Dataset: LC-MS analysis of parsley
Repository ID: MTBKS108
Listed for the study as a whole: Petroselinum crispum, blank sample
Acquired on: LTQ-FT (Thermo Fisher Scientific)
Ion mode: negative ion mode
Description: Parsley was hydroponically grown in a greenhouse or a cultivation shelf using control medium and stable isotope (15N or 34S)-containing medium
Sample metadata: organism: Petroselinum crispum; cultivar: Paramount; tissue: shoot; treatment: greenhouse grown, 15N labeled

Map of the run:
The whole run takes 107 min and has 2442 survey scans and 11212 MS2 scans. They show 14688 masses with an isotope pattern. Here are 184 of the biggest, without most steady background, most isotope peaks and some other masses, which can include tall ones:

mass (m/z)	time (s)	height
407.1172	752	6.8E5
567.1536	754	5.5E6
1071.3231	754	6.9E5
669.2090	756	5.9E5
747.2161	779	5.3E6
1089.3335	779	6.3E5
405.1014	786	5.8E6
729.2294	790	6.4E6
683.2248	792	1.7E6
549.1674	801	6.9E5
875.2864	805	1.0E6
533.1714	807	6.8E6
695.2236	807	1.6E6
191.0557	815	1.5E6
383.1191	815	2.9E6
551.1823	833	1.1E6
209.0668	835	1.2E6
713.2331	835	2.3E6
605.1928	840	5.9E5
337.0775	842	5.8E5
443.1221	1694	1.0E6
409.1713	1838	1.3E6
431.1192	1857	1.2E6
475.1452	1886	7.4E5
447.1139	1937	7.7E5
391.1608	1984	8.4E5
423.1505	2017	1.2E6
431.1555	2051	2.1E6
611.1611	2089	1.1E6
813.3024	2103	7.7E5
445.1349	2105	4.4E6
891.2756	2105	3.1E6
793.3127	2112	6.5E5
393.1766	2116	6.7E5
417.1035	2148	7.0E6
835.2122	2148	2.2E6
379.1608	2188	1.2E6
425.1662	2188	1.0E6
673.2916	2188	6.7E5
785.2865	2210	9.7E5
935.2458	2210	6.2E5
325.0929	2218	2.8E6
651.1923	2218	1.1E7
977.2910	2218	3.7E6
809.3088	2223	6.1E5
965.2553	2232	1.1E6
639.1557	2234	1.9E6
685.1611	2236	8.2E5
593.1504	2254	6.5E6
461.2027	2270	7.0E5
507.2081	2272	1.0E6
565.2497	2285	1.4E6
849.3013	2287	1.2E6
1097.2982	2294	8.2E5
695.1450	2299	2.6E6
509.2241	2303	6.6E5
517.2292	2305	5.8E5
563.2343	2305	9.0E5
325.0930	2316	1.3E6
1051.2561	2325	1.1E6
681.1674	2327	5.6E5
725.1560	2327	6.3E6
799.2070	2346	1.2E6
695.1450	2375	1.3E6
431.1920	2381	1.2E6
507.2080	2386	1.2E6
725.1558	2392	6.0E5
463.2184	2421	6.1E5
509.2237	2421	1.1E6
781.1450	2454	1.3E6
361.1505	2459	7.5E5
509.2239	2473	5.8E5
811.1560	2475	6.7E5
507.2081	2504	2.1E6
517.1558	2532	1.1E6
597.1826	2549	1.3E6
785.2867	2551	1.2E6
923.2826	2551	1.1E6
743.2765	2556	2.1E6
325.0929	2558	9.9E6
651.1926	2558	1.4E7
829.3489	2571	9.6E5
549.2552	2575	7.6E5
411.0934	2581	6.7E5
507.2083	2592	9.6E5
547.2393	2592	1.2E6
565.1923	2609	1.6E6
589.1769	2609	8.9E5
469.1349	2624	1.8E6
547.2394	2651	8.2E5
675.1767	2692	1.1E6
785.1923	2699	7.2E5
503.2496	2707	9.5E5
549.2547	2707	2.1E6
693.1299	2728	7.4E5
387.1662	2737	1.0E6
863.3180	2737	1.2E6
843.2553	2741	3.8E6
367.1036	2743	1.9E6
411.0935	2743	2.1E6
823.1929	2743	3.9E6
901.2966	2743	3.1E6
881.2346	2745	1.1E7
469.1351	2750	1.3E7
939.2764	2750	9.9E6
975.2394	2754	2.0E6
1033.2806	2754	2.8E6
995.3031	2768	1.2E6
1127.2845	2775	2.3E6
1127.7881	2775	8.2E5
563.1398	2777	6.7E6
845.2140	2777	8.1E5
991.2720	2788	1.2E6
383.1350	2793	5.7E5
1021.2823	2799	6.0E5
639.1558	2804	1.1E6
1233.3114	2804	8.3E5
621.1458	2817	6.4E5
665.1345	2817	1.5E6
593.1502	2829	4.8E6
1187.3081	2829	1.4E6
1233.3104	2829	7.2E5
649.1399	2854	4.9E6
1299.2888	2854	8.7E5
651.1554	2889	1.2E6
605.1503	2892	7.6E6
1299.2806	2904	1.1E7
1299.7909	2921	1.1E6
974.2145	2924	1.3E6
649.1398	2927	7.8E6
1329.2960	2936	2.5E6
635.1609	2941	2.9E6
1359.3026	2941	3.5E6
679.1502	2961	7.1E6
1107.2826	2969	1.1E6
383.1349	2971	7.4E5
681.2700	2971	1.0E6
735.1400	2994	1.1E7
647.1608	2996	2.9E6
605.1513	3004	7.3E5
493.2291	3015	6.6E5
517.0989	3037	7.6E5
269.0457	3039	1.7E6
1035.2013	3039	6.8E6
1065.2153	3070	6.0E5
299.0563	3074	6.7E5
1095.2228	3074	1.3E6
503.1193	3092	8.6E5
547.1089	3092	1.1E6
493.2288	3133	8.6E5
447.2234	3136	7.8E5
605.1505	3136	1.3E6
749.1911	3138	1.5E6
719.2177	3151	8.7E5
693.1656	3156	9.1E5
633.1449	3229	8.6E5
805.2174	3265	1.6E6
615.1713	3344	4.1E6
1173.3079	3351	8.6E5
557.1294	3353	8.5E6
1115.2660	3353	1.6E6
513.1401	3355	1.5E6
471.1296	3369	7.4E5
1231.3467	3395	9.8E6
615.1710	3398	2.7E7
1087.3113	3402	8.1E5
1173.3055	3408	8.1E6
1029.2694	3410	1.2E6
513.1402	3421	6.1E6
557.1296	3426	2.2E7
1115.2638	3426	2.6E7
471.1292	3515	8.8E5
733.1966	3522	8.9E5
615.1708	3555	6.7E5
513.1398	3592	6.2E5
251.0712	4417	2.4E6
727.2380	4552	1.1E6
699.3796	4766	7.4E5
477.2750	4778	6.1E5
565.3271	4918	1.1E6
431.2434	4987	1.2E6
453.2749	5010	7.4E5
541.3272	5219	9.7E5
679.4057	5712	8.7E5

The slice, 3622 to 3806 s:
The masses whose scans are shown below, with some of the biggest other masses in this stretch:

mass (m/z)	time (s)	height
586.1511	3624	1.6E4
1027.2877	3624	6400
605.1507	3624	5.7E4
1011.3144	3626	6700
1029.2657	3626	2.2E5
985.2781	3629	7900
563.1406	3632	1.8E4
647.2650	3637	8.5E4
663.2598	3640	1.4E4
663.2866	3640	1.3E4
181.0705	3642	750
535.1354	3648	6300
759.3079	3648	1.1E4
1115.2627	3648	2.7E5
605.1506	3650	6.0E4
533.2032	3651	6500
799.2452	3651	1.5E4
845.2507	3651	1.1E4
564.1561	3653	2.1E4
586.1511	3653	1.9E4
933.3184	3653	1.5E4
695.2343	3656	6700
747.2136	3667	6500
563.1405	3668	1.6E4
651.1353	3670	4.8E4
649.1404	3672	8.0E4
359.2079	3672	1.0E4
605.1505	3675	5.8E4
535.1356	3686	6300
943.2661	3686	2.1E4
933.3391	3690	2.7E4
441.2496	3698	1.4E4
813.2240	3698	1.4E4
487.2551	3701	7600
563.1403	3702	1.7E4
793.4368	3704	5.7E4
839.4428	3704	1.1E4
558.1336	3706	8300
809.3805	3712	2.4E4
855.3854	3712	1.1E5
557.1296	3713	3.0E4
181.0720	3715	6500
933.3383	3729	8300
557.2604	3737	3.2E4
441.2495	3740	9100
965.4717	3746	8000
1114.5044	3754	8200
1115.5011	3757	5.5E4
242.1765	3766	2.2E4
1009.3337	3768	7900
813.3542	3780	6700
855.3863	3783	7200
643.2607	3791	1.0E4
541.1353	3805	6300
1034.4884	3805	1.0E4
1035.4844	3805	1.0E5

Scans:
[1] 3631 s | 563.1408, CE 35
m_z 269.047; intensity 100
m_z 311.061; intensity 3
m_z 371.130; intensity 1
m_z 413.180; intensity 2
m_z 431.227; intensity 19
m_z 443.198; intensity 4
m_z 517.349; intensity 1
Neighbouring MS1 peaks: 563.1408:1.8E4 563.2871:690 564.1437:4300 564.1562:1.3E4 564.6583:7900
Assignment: Ion formula C26H27O14-; adduct and structure open. This scan alone may not settle the call.

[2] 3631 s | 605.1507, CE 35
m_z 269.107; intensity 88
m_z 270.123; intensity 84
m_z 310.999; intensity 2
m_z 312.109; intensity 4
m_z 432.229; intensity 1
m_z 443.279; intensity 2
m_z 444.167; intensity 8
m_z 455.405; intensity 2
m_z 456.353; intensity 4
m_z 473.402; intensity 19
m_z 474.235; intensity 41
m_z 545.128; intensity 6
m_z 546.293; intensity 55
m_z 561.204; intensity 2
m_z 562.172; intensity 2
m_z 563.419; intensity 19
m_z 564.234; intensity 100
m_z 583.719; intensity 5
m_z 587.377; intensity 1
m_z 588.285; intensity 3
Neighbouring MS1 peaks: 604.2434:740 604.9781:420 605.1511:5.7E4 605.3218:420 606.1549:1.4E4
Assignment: Best ion formula, uncertain: C28H29O15-. This scan alone may not settle the call. Much of the strong signal is not assigned to this ion.

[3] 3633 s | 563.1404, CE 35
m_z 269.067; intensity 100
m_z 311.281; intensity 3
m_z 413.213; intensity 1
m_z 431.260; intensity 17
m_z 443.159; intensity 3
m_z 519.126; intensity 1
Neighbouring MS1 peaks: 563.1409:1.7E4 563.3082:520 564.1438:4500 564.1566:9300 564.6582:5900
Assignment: Best ion formula, uncertain: C26H27O14-. Estimated probability 0.63.

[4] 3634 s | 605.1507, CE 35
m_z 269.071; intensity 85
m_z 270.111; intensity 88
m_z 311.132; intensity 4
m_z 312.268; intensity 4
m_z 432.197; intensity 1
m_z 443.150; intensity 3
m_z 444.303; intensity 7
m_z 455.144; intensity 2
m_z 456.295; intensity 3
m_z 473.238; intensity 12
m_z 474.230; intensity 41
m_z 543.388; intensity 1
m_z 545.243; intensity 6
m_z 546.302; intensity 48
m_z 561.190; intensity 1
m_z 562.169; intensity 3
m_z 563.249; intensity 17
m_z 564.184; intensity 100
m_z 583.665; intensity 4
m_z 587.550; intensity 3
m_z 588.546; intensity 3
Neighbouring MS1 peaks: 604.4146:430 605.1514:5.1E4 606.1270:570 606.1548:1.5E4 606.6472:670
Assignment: Best ion formula, uncertain: C28H29O15-. This scan alone may not settle the call. Much of the strong signal is not assigned to this ion.

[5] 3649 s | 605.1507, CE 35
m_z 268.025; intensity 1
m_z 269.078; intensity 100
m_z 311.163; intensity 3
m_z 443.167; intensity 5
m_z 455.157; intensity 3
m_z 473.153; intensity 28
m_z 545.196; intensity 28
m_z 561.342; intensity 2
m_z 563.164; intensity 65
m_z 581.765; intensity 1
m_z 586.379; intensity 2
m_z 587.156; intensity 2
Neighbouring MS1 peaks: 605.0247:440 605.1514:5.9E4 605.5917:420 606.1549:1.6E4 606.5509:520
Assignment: Best ion formula, uncertain: C28H29O15-. This scan alone may not settle the call. Much of the strong signal is not assigned to this ion.

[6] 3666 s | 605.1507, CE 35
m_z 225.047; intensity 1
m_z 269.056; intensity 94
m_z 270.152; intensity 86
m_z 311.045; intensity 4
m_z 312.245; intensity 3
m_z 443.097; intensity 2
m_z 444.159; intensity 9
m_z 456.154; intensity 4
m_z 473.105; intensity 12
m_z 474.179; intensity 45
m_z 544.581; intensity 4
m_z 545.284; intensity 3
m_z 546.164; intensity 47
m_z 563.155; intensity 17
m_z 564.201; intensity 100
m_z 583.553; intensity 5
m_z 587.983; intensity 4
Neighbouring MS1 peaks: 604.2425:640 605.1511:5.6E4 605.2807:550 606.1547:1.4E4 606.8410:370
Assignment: Ion formula C28H29O15-; adduct and structure open. This scan alone may not settle the call. Much of the strong signal is not assigned to this ion.

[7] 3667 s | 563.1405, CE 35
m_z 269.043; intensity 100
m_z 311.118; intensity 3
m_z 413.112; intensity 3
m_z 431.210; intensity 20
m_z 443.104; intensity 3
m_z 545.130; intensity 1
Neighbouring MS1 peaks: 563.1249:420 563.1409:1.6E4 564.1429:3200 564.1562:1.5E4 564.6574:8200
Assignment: Best ion formula, uncertain: C26H27O14-. This scan alone may not settle the call.

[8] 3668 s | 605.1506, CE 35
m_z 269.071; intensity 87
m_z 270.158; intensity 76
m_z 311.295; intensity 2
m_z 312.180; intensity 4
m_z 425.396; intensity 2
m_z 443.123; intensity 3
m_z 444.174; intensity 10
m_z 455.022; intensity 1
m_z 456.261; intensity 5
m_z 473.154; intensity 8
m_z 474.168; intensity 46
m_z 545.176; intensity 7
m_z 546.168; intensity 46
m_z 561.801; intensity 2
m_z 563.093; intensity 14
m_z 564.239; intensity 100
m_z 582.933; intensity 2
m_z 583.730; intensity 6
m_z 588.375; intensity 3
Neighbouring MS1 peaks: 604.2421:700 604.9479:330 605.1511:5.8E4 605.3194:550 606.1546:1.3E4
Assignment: Ion formula C28H29O15-; adduct and structure open. This scan alone may not settle the call. Much of the strong signal is not assigned to this ion.

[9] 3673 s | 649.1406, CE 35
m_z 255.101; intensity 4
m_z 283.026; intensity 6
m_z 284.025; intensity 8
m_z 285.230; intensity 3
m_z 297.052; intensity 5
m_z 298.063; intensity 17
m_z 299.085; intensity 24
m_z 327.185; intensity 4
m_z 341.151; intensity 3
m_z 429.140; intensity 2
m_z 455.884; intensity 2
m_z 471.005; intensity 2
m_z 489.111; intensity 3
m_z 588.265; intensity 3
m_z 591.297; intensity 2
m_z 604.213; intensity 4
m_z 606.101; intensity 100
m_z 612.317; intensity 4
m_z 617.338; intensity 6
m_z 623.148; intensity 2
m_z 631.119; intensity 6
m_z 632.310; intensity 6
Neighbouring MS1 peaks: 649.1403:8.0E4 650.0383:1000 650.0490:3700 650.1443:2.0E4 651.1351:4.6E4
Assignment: Candidate ion formulas, none certain: C21H35N2O17P2- 0.16. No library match.

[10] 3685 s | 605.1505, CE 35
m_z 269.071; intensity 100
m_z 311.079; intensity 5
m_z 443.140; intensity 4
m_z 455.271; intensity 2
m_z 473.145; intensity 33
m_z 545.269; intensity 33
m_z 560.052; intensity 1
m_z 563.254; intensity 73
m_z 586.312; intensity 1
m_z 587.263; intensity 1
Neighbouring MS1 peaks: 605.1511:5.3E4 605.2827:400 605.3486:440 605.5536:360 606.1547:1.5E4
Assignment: Best ion formula, uncertain: C28H29O15-. Much of the strong signal is not assigned to this ion.

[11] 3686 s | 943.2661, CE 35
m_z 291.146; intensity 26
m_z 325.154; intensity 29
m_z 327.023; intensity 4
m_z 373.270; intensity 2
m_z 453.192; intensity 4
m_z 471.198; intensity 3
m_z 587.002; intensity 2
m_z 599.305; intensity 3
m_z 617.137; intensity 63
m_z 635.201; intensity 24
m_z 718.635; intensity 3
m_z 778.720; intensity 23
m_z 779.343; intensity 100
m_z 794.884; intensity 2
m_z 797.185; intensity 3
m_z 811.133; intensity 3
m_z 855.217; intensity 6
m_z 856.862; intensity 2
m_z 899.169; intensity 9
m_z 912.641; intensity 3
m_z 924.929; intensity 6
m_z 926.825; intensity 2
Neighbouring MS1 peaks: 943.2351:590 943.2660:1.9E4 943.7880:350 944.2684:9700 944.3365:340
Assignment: Best ion formula, uncertain: C48H47O20-. This scan alone may not settle the call.

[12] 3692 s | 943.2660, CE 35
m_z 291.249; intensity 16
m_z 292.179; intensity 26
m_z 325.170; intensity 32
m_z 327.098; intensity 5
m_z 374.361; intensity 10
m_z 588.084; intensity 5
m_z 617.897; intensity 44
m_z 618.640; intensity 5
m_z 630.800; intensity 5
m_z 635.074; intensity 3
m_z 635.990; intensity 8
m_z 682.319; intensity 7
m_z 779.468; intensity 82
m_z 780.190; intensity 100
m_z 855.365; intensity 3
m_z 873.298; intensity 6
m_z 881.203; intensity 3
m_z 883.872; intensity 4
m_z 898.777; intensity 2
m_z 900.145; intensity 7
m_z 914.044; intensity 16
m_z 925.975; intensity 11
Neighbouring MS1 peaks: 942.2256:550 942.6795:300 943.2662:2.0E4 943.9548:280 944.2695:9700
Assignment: Best ion formula, uncertain: C48H47O20-. This scan alone may not settle the call. Much of the strong signal is not assigned to this ion.

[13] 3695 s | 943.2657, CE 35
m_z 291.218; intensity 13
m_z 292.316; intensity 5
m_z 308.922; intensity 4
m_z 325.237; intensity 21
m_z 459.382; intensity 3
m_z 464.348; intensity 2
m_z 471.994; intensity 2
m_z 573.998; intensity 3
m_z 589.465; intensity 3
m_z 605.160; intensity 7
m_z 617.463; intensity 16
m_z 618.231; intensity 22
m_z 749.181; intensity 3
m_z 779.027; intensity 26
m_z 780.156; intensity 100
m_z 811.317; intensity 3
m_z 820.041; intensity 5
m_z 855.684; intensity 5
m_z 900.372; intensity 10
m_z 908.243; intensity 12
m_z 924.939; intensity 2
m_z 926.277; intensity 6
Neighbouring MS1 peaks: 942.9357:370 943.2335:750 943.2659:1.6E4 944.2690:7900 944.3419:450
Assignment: Best ion formula, uncertain: C48H47O20-. Estimated probability 0.57.

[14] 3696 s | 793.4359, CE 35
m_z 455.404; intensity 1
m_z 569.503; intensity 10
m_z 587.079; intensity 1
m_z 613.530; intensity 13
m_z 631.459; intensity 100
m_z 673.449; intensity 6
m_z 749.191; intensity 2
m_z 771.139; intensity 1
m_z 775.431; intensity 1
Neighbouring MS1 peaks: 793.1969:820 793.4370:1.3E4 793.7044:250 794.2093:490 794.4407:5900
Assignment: Best ion formula, uncertain: C42H65O14-. This scan alone may not settle the call. Estimated probability 0.74.

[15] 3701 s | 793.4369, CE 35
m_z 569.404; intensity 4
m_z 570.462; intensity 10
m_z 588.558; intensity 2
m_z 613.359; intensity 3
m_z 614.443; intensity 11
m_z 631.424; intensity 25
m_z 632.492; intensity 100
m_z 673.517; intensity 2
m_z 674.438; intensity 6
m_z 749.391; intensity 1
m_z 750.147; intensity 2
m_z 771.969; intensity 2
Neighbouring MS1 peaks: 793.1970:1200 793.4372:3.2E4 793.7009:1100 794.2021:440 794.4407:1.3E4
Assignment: Best ion formula, uncertain: C42H65O14-. This scan alone may not settle the call. Much of the strong signal is not assigned to this ion.

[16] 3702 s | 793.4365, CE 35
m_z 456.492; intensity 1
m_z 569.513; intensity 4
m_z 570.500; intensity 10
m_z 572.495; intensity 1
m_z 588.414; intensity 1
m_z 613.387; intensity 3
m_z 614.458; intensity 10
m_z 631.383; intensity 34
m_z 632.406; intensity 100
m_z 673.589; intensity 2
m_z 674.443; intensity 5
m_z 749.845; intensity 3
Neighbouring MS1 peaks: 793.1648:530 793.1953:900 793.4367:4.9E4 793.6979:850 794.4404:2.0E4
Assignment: Mass differences fit C6H10O5 to 631.383. Tentatively Wedelin, CC1(C)CCC2(C(=O)OC3OC(CO)C(O)C(O)C3O)CCC3(C)C(=CCC4C5(C)CCC(OC6OC(C(=O)O)C(O)C(O)C6O)C(C)(C)C5CCC43C)C2C1 or a related isomer (C42H66O14, [M-H]-). Estimated probability 0.67. Class: Prenol lipids. This scan alone may not settle the call.
Structure candidates for C42H66O14 [M-H]-, most likely first:
  Wedelin, CC1(C)CCC2(C(=O)OC3OC(CO)C(O)C(O)C3O)CCC3(C)C(=CCC4C5(C)CCC(OC6OC(C(=O)O)C(O)C(O)C6O)C(C)(C)C5CCC43C)C2C1: 14%
  something else: 86%

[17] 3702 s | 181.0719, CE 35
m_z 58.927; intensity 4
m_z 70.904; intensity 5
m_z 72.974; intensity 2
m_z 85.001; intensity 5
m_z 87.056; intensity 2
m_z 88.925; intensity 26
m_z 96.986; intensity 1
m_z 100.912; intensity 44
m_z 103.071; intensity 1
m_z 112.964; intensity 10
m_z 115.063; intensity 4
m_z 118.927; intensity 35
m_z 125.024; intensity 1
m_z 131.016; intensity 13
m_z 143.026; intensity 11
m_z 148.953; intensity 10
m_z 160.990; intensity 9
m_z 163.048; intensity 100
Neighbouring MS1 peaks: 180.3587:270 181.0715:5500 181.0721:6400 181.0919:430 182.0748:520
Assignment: Best ion formula, uncertain: C6H13O6-. This scan alone may not settle the call. Much of the strong signal is not assigned to this ion. The spectrum may be mixed.

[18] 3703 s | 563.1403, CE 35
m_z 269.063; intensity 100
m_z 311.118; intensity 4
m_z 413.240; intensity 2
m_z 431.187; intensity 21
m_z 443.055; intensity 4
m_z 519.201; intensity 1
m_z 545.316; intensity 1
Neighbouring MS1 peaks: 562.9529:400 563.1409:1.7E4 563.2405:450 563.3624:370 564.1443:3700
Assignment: Best ion formula, uncertain: C26H27O14-. This ion alone may not settle the call.

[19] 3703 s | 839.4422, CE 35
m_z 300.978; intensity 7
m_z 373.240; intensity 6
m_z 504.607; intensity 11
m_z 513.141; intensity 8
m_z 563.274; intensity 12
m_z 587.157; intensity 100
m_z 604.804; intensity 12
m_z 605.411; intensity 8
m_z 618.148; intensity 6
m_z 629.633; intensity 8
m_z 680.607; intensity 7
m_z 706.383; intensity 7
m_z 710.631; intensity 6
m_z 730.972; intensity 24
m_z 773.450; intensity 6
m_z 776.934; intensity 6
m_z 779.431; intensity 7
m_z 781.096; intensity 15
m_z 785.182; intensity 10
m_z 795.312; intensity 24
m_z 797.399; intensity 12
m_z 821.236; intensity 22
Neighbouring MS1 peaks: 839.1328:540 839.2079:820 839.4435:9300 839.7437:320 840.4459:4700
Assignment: Elutes with scan 16, and together they fit one molecule, C42H66O14, as [M-H]- there and [M+HCOO]- here. That would make the ion C43H67O16-.

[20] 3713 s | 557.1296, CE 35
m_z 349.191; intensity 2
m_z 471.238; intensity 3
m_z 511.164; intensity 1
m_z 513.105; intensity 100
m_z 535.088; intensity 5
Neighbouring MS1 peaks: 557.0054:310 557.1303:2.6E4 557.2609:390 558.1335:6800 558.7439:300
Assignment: Candidate ion formulas, none certain: C27H25O13- 0.64. The first would be C27H26O13 as [M-H]-. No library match.

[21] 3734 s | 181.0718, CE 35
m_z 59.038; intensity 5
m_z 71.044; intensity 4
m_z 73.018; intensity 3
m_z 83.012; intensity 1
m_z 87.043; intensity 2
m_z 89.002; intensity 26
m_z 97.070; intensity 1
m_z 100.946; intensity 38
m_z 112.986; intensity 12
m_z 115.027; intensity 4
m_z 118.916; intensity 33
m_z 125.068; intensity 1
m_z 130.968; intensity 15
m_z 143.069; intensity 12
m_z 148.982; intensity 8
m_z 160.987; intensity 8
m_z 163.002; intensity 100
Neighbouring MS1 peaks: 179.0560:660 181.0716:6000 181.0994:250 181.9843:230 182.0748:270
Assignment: Best ion formula, uncertain: C6H13O6-. Much of the strong signal is not assigned to this ion.

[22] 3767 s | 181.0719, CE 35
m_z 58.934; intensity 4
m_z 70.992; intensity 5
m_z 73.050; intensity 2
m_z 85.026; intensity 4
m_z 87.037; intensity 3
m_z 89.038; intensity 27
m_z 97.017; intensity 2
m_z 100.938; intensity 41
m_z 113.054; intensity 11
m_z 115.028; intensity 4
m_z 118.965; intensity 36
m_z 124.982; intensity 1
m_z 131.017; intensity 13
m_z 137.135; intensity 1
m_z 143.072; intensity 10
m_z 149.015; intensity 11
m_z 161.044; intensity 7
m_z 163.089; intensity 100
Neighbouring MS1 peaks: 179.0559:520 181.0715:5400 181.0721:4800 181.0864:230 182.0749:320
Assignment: Best ion formula, uncertain: C6H13O6-. Much of the strong signal is not assigned to this ion. The spectrum may be mixed.

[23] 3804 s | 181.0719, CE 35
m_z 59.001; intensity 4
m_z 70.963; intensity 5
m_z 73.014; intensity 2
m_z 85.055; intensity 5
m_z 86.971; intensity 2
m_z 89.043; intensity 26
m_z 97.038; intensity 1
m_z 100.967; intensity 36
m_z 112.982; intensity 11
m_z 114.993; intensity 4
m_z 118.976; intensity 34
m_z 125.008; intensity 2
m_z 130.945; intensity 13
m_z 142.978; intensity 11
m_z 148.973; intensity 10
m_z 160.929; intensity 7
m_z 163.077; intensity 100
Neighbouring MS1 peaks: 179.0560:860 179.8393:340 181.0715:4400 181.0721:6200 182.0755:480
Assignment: Best ion formula, uncertain: C6H13O6-. This scan alone may not settle the call. Much of the strong signal is not assigned to this ion.

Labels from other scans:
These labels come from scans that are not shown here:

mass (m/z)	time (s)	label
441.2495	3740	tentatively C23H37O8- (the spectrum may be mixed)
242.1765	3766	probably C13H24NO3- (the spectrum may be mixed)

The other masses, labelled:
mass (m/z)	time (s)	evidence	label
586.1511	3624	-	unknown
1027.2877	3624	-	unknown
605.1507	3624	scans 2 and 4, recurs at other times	tentatively C28H29O15- (the spectrum may be mixed) (perhaps background, or a peak's tail)
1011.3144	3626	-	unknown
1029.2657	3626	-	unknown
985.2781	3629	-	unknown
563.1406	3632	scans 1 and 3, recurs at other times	probably C26H27O14- (perhaps background, or a peak's tail)
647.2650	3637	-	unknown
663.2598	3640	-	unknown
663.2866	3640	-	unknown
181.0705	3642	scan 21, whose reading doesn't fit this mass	unknown
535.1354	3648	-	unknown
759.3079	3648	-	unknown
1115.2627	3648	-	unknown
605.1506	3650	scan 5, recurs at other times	tentatively C28H29O15- (the spectrum may be mixed) (perhaps background, or a peak's tail)
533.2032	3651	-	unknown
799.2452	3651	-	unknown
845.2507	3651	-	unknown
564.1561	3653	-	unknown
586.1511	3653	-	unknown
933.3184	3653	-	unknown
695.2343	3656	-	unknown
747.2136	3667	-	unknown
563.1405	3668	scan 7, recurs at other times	tentatively C26H27O14- (perhaps background, or a peak's tail)
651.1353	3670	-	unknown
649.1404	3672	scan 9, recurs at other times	unknown (perhaps background, or a peak's tail)
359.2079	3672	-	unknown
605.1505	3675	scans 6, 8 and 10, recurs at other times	probably C28H29O15- (the spectrum may be mixed) (perhaps background, or a peak's tail)
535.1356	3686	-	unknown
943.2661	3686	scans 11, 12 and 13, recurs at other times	tentatively C48H47O20- (perhaps background, or a peak's tail)
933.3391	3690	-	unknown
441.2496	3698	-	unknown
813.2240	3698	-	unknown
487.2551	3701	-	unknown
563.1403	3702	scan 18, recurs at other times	tentatively C26H27O14- (perhaps background, or a peak's tail)
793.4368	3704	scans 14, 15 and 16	tentatively Wedelin or an isomer, C42H66O14 [M-H]-
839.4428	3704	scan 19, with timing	probably [M+HCOO]- of the molecule that gives 793.4368 (tentatively Wedelin or an isomer)
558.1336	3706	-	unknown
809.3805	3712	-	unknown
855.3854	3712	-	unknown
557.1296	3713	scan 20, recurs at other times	unknown (perhaps background, or a peak's tail)
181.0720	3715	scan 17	tentatively C6H13O6- (the spectrum may be mixed)
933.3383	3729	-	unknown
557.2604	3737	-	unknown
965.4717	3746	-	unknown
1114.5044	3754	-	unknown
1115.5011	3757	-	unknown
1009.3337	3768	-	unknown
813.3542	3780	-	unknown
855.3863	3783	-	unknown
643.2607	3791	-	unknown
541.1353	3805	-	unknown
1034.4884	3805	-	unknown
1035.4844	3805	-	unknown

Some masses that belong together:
- At 3704 s, 2 masses probably come from one molecule, tentatively Wedelin or an isomer (C42H66O14): 793.4368 [M-H]- and 839.4428 [M+HCOO]-.